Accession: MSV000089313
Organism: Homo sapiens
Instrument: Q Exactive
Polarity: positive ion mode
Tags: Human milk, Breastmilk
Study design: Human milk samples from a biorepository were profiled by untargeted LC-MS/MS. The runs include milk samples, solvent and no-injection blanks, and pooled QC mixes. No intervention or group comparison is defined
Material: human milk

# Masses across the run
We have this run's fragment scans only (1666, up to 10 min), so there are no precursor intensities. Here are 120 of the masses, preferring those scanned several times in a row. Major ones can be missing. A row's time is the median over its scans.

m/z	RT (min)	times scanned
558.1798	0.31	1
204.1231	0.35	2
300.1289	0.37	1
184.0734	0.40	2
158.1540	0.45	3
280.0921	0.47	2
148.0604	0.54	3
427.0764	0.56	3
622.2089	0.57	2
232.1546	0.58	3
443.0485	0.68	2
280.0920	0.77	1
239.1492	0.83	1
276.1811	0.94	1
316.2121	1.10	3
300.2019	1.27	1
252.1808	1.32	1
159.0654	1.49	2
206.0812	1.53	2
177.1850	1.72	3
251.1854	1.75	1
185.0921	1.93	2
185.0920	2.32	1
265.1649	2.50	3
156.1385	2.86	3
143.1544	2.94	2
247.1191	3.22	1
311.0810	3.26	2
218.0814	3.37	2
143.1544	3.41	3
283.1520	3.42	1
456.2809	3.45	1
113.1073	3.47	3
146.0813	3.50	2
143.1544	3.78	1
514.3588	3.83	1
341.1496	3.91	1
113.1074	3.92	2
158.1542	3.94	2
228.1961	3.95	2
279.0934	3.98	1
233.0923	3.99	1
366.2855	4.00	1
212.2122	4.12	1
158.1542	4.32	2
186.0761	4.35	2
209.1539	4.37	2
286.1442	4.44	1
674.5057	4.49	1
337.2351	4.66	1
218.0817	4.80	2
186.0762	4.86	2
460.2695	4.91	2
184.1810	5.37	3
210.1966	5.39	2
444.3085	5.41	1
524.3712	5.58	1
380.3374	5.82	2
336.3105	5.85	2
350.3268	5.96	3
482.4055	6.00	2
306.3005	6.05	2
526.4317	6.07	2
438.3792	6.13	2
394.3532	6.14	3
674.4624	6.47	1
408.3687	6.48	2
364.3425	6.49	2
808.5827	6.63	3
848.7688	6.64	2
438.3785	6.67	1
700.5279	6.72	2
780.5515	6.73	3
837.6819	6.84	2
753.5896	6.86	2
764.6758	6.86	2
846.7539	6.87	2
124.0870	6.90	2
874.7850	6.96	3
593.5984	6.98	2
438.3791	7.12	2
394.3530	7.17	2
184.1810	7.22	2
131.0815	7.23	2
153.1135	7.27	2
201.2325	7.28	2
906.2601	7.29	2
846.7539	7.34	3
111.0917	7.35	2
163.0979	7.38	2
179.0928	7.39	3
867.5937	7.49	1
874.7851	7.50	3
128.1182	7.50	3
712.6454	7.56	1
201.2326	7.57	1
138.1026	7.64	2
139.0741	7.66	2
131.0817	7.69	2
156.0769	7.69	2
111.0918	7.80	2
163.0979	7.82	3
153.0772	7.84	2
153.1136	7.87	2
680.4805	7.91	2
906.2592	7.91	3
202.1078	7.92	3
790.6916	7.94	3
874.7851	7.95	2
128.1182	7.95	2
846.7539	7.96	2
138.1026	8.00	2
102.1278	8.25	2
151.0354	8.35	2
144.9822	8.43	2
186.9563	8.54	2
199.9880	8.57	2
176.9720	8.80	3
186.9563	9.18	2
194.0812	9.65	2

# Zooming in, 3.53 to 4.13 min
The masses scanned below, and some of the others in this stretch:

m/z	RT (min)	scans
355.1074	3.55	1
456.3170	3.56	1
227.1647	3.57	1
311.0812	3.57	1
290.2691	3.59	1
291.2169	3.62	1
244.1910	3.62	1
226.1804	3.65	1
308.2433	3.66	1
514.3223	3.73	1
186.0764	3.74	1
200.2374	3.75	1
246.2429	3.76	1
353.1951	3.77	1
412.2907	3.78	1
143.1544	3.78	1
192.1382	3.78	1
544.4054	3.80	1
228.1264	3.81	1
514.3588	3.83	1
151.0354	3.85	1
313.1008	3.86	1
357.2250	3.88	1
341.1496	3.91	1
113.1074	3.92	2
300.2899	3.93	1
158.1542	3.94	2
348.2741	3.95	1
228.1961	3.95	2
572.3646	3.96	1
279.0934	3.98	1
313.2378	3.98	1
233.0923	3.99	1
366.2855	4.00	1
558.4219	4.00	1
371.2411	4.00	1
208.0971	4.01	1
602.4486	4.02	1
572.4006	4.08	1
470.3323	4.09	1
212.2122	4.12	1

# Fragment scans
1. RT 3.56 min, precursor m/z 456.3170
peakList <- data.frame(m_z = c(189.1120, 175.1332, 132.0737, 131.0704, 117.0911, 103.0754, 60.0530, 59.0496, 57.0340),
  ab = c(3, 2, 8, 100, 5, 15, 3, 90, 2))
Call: Ion C21H46NO9+, likely [M+NH4]+ of C21H42O9; structure open.
Fragment ions: 59.0496 C3H7O+; 103.0754 C5H11O2+; 117.0911 C6H13O2+; 131.0704 C6H11O3+
Ranked candidates for C21H42O9 [M+NH4]+: CC(O)COC(C)COC(C)COC(C)COC(C)COC(C)COC(C)C(=O)O (in silico) 15%; CC(O)COC(C)COC(C)COC(C)COC(C)COC(C)COCCC(=O)O 5%; not listed 80%

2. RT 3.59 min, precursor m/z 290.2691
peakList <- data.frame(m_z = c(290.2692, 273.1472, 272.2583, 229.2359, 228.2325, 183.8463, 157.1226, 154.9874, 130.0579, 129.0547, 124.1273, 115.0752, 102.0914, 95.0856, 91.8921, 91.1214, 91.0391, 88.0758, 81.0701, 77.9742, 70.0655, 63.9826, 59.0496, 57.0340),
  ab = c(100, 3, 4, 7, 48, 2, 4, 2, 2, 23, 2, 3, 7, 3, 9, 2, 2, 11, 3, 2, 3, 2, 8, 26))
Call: Composition C16H36NO3+; not identified further.
Fragment ions: 57.0340 C3H5O+; 59.0496 C3H7O+; 70.0655 C4H8N+; 81.0701 C6H9+; 88.0758 C4H10NO+; 91.0391 C3H7O3+; 95.0856 C7H11+; 102.0914 C5H12NO+; 115.0752 C6H11O2+; 157.1226 C9H17O2+; 228.2325 C14H30NO+; 272.2583 C16H34NO2+; 290.2692 precursor

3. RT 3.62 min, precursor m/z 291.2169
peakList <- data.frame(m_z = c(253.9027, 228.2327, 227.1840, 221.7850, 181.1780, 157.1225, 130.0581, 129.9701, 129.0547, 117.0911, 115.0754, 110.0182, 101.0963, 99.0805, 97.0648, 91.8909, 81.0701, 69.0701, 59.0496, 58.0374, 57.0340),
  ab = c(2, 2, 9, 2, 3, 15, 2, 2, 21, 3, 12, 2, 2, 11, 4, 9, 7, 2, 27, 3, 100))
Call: Ion C15H31O5+, likely [M+H]+ of C15H30O5; structure open.
Fragment ions: 57.0340 C3H5O+; 59.0496 C3H7O+; 81.0701 C6H9+; 97.0648 C6H9O+; 99.0805 C6H11O+; 115.0754 C6H11O2+; 129.0547 C6H9O3+; 157.1225 C9H17O2+
Ranked candidates: C=CCOCC(C)OCC(C)OCC(C)OCC(C)O as [M+H]+ 34%; 2-[2-[2-(2-prop-2-enoxypropoxy)propoxy]propoxy]propan-1-ol, C=CCOC(C)COC(C)COC(C)COC(C)CO as [M+H]+ 12%; PPG (5), CC(O)COC(C)COC(C)COC(C)COC(C)CO as [M+H-H2O]+ 7%; not listed 47%

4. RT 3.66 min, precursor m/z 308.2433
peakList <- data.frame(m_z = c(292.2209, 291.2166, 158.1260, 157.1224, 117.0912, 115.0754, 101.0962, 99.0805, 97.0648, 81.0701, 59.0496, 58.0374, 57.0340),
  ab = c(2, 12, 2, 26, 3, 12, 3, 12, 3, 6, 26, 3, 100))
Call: Elutes with scan 3, and the two masses fit one molecule, C15H30O5, as [M+H]+ there and [M+NH4]+ here. That would make the ion C15H34NO5+.
Fragment ions: 57.0340 C3H5O+; 59.0496 C3H7O+; 81.0701 C6H9+; 99.0805 C6H11O+; 115.0754 C6H11O2+; 157.1224 C9H17O2+; 291.2166 C15H31O5+
Ranked candidates for C15H30O5 [M+NH4]+: C=CCOCC(C)OCC(C)OCC(C)OCC(C)O 44%; 2-[2-[2-(2-prop-2-enoxypropoxy)propoxy]propoxy]propan-1-ol, C=CCOC(C)COC(C)COC(C)COC(C)CO 9%; CC1COC(C)COC(C)COC(C)COC(C)CO1 (in silico) 3%; not listed 44%

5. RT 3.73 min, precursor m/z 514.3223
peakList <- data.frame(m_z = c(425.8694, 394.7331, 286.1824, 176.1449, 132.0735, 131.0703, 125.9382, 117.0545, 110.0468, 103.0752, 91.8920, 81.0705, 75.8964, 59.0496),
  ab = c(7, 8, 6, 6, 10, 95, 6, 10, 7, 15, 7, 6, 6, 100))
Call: Ion C23H48NO11+, likely [M+NH4]+ of C23H44O11; structure open.
Fragment ions: 59.0496 C3H7O+; 81.0705 C6H9+; 103.0752 C5H11O2+; 117.0545 C5H9O3+; 131.0703 C6H11O3+

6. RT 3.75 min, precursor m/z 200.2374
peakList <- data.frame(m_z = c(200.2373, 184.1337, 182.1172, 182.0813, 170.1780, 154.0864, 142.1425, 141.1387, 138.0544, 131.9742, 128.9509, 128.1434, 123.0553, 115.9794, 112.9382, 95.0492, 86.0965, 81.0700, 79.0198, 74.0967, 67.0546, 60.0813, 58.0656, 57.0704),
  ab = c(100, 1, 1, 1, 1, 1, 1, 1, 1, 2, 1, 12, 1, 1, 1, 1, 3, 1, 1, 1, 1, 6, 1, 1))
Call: Composition C13H30N+; not identified further.
Fragment ions: 57.0704 C4H9+; 58.0656 C3H8N+; 60.0813 C3H10N+; 74.0967 C4H12N+; 86.0965 C5H12N+; 128.1434 C8H18N+; 200.2373 precursor

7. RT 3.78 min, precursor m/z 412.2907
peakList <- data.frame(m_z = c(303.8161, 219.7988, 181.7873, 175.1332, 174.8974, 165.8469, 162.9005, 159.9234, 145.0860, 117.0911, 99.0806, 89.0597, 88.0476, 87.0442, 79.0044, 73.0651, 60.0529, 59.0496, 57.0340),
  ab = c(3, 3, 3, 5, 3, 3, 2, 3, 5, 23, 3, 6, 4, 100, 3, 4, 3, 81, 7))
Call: Best ion formula, uncertain: C19H42NO8+.
Fragment ions: 57.0340 C3H5O+; 59.0496 C3H7O+; 73.0651 C4H9O+; 87.0442 C4H7O2+; 89.0597 C4H9O2+; 117.0911 C6H13O2+; 145.0860 C7H13O3+; 175.1332 C9H19O3+
Ranked candidates for C19H38O8 [M+NH4]+: CC(COC(C)COC(C)COC(C)COC(C)COC(C)CO)OC=O (in silico) 10%; CC(O)COC(C)COC(C)COC(C)COC(C)COC(C)COC=O (in silico) 6%; not listed 84%

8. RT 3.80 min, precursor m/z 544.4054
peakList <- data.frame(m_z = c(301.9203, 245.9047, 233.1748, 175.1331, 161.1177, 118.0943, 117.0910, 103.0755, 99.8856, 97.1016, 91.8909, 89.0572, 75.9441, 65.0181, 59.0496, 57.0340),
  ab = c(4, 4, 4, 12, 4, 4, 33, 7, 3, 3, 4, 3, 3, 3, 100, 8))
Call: Ion C26H58NO10+, likely [M+NH4]+ of C26H54O10; structure open.
Fragment ions: 57.0340 C3H5O+; 59.0496 C3H7O+; 103.0755 C5H11O2+; 117.0910 C6H13O2+; 175.1331 C9H19O3+; 233.1748 C12H25O4+
Ranked candidates for C26H54O10 [M+NH4]+: CC(O)COC(C)COC(C)COC(C)COC(C)COC(C)COC(C)COC(C)COCCO (in silico) 13%; CC(CO)OCC(C)OCC(C)OCC(C)OCC(C)OCC(C)OCC(C)OCC(C)OCCO (in silico) 7%; not listed 80%

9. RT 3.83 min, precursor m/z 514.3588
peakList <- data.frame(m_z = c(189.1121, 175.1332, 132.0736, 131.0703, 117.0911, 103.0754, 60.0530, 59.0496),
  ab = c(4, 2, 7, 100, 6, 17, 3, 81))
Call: Ion C24H52NO10+, likely [M+NH4]+ of C24H48O10; structure open.
Fragment ions: 59.0496 C3H7O+; 103.0754 C5H11O2+; 117.0911 C6H13O2+; 131.0703 C6H11O3+
Ranked candidates for C24H48O10 [M+NH4]+: CC(O)COC(C)COC(C)COC(C)COC(C)COC(C)COC(C)COC(C)C(=O)O (in silico) 16%; CC(O)COC(C)COC(C)COC(C)C(=O)OC(C)COC(C)COC(C)COC(C)CO 8%; CC(O)COC(C)COC(C)COC(C)COC(C)COC(C)COC(C)COCCC(=O)O 4%; not listed 72%

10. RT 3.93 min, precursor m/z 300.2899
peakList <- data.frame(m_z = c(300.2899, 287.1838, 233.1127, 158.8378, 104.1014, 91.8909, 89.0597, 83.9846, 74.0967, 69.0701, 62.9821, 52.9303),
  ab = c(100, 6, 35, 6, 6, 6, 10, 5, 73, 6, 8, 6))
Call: Composition C18H38NO2+; not identified further.
Fragment ions: 69.0701 C5H9+; 74.0967 C4H12N+; 300.2899 precursor

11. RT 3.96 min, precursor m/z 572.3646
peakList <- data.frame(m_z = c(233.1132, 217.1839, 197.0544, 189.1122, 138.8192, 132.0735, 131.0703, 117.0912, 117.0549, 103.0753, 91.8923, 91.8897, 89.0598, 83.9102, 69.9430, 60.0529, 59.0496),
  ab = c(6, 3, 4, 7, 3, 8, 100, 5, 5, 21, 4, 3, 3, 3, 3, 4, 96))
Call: Ion C26H54NO12+, likely [M+NH4]+ of C26H50O12; structure open.
Fragment ions: 59.0496 C3H7O+; 103.0753 C5H11O2+; 117.0549 C5H9O3+; 117.0912 C6H13O2+; 131.0703 C6H11O3+; 189.1122 C9H17O4+

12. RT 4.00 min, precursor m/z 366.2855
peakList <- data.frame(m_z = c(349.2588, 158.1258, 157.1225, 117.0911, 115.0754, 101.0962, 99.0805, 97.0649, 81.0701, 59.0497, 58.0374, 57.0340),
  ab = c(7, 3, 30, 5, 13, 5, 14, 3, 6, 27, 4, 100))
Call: Ion C18H40NO6+, likely [M+NH4]+ of C18H36O6; structure open.
Fragment ions: 57.0340 C3H5O+; 59.0497 C3H7O+; 81.0701 C6H9+; 99.0805 C6H11O+; 101.0962 C6H13O+; 115.0754 C6H11O2+; 117.0911 C6H13O2+; 157.1225 C9H17O2+; 349.2588 C18H37O6+
Ranked candidates for C18H36O6 [M+NH4]+: C=CCOCC(C)OCC(C)OCC(C)OCC(C)OCC(C)O 38%; C=CCOC(C)COC(C)COC(C)COC(C)COC(C)CO 17%; CC1COC(C)COC(C)COC(C)COC(C)COC(C)CO1 16%; not listed 29%

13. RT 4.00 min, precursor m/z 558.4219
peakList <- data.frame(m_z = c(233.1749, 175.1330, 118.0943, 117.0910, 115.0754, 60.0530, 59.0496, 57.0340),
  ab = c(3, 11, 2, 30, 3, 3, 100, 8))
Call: Best structure, with high confidence: PPG (9), CC(O)COC(C)COC(C)COC(C)COC(C)COC(C)COC(C)COC(C)COC(C)CO (C27H56O10, [M+NH4]+).
Fragment ions: 57.0340 C3H5O+; 59.0496 C3H7O+; 117.0910 C6H13O2+; 175.1330 C9H19O3+
Ranked candidates for C27H56O10 [M+NH4]+: PPG (9), CC(O)COC(C)COC(C)COC(C)COC(C)COC(C)COC(C)COC(C)COC(C)CO 97%; not listed 3%

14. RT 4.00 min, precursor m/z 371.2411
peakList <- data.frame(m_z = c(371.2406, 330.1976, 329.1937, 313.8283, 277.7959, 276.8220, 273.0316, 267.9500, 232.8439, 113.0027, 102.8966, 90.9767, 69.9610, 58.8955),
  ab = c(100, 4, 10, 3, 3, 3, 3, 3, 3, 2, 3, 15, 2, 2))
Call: Appears at about the same time as scan 12, and together they fit one molecule, C18H36O6, as [M+NH4]+ there and [M+Na]+ here. That would make the ion C18H36NaO6+.

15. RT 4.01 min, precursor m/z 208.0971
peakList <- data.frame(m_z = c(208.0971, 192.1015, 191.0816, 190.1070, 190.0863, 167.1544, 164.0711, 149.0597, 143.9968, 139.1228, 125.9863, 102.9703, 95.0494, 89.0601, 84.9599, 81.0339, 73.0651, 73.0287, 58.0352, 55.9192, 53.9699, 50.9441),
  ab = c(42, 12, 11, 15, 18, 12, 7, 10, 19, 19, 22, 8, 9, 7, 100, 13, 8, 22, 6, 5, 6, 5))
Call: Best ion formula, uncertain: C11H14NO3+. This ion alone may not settle the call. Much of the strong signal is not assigned to this ion.

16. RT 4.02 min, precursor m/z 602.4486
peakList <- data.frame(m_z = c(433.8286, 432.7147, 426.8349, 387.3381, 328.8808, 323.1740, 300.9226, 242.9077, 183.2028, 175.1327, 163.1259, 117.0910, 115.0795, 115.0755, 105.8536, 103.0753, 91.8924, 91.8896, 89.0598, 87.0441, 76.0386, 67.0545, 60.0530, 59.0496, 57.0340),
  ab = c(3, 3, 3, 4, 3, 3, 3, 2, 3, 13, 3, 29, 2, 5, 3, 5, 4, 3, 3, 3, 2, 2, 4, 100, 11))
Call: Ion C29H64NO11+, likely [M+NH4]+ of C29H60O11; structure open. Likely class: Organooxygen compounds.
Fragment ions: 57.0340 C3H5O+; 59.0496 C3H7O+; 103.0753 C5H11O2+; 115.0755 C6H11O2+; 117.0910 C6H13O2+; 175.1327 C9H19O3+
Ranked candidates for C29H60O11 [M+NH4]+: CC(O)COC(C)COC(C)COC(C)COC(C)COC(C)COC(C)COC(C)COC(C)COCCO (in silico) 13%; CC(CO)OCC(C)OCC(C)OCC(C)OCC(C)OCC(C)OCC(C)OCC(C)OCC(C)OCCO (in silico) 9%; CCOCC(O)COC(C)COC(C)COC(C)COC(C)COC(C)COC(C)COC(C)COC(C)CO 4%; not listed 74%

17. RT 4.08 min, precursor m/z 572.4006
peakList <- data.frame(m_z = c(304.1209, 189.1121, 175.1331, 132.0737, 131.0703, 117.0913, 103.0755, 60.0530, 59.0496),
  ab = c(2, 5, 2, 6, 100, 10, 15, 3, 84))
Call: Ion C27H58NO11+, likely [M+NH4]+ of C27H54O11; structure open.
Fragment ions: 59.0496 C3H7O+; 103.0755 C5H11O2+; 117.0913 C6H13O2+; 131.0703 C6H11O3+; 189.1121 C9H17O4+
Ranked candidates for C27H54O11 [M+NH4]+: CC(O)COC(C)COC(C)COC(C)COC(C)COC(C)COC(C)COC(C)COC(C)C(=O)O (in silico) 10%; CC(O)COC(C)COC(C)COC(C)C(=O)OC(C)COC(C)COC(C)COC(C)COC(C)CO 8%; CC(O)COC(C)COC(C)COC(C)COC(C)COC(C)COC(C)COC(C)COCCC(=O)O 7%; not listed 75%

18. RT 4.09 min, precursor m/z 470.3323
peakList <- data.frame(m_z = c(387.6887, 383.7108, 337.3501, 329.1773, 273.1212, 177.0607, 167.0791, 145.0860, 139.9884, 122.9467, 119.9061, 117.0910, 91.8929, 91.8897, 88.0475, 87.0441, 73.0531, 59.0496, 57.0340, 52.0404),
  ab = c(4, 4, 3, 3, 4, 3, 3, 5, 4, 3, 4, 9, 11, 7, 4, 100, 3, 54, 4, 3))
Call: Ion C22H48NO9+, likely [M+NH4]+ of C22H44O9; structure open. This scan alone may not settle the call.
Fragment ions: 59.0496 C3H7O+; 87.0441 C4H7O2+; 117.0910 C6H13O2+; 145.0860 C7H13O3+

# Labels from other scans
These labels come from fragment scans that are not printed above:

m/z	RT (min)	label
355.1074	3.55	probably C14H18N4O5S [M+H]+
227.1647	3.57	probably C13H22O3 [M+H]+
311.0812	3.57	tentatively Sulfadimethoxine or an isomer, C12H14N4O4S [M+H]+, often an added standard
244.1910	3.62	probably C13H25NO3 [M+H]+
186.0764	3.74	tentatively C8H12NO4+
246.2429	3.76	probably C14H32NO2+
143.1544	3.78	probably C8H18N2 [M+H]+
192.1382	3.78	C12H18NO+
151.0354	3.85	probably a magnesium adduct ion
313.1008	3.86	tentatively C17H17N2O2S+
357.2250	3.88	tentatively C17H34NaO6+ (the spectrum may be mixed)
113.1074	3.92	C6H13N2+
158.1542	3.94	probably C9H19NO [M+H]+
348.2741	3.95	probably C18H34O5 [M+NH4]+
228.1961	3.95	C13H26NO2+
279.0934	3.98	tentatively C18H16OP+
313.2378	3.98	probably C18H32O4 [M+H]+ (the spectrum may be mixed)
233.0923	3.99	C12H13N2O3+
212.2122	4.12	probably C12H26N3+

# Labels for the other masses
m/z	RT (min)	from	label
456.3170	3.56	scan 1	probably C21H42O9 [M+NH4]+
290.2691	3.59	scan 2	C16H36NO3+
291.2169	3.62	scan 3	probably C15H30O5 [M+H]+
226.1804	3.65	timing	probably [M+H-H2O]+ of the molecule that gives 244.1910 (C13H25NO3)
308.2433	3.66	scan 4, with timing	probably [M+NH4]+ of the molecule that gives 291.2169 (C15H30O5)
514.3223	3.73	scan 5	probably C23H44O11 [M+NH4]+
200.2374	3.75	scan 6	C13H30N+
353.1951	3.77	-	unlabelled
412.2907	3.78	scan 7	tentatively C19H42NO8+
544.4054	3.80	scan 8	probably C26H54O10 [M+NH4]+
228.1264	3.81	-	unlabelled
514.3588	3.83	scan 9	probably C24H48O10 [M+NH4]+
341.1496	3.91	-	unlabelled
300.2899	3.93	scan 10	C18H38NO2+
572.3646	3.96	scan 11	probably C26H50O12 [M+NH4]+
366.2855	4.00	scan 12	probably C18H36O6 [M+NH4]+
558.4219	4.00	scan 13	PPG (9), C27H56O10 [M+NH4]+, usually a lab contaminant
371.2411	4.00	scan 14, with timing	probably [M+Na]+ of the molecule that gives 366.2855 (C18H36O6)
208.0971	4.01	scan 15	tentatively C11H14NO3+ (the spectrum may be mixed)
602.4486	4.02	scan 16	probably C29H60O11 [M+NH4]+
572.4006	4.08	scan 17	probably C27H54O11 [M+NH4]+
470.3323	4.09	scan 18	probably C22H44O9 [M+NH4]+

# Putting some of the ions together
- At 3.62 min, 2 masses probably come from one molecule, C15H30O5: 291.2169 [M+H]+ and 308.2433 [M+NH4]+.
- At 3.62 min, 2 masses probably come from one molecule, C13H25NO3: 244.1910 [M+H]+ and 226.1804 [M+H-H2O]+.
- At 4.00 min, 2 masses probably come from one molecule, C18H36O6: 366.2855 [M+NH4]+ and 371.2411 [M+Na]+.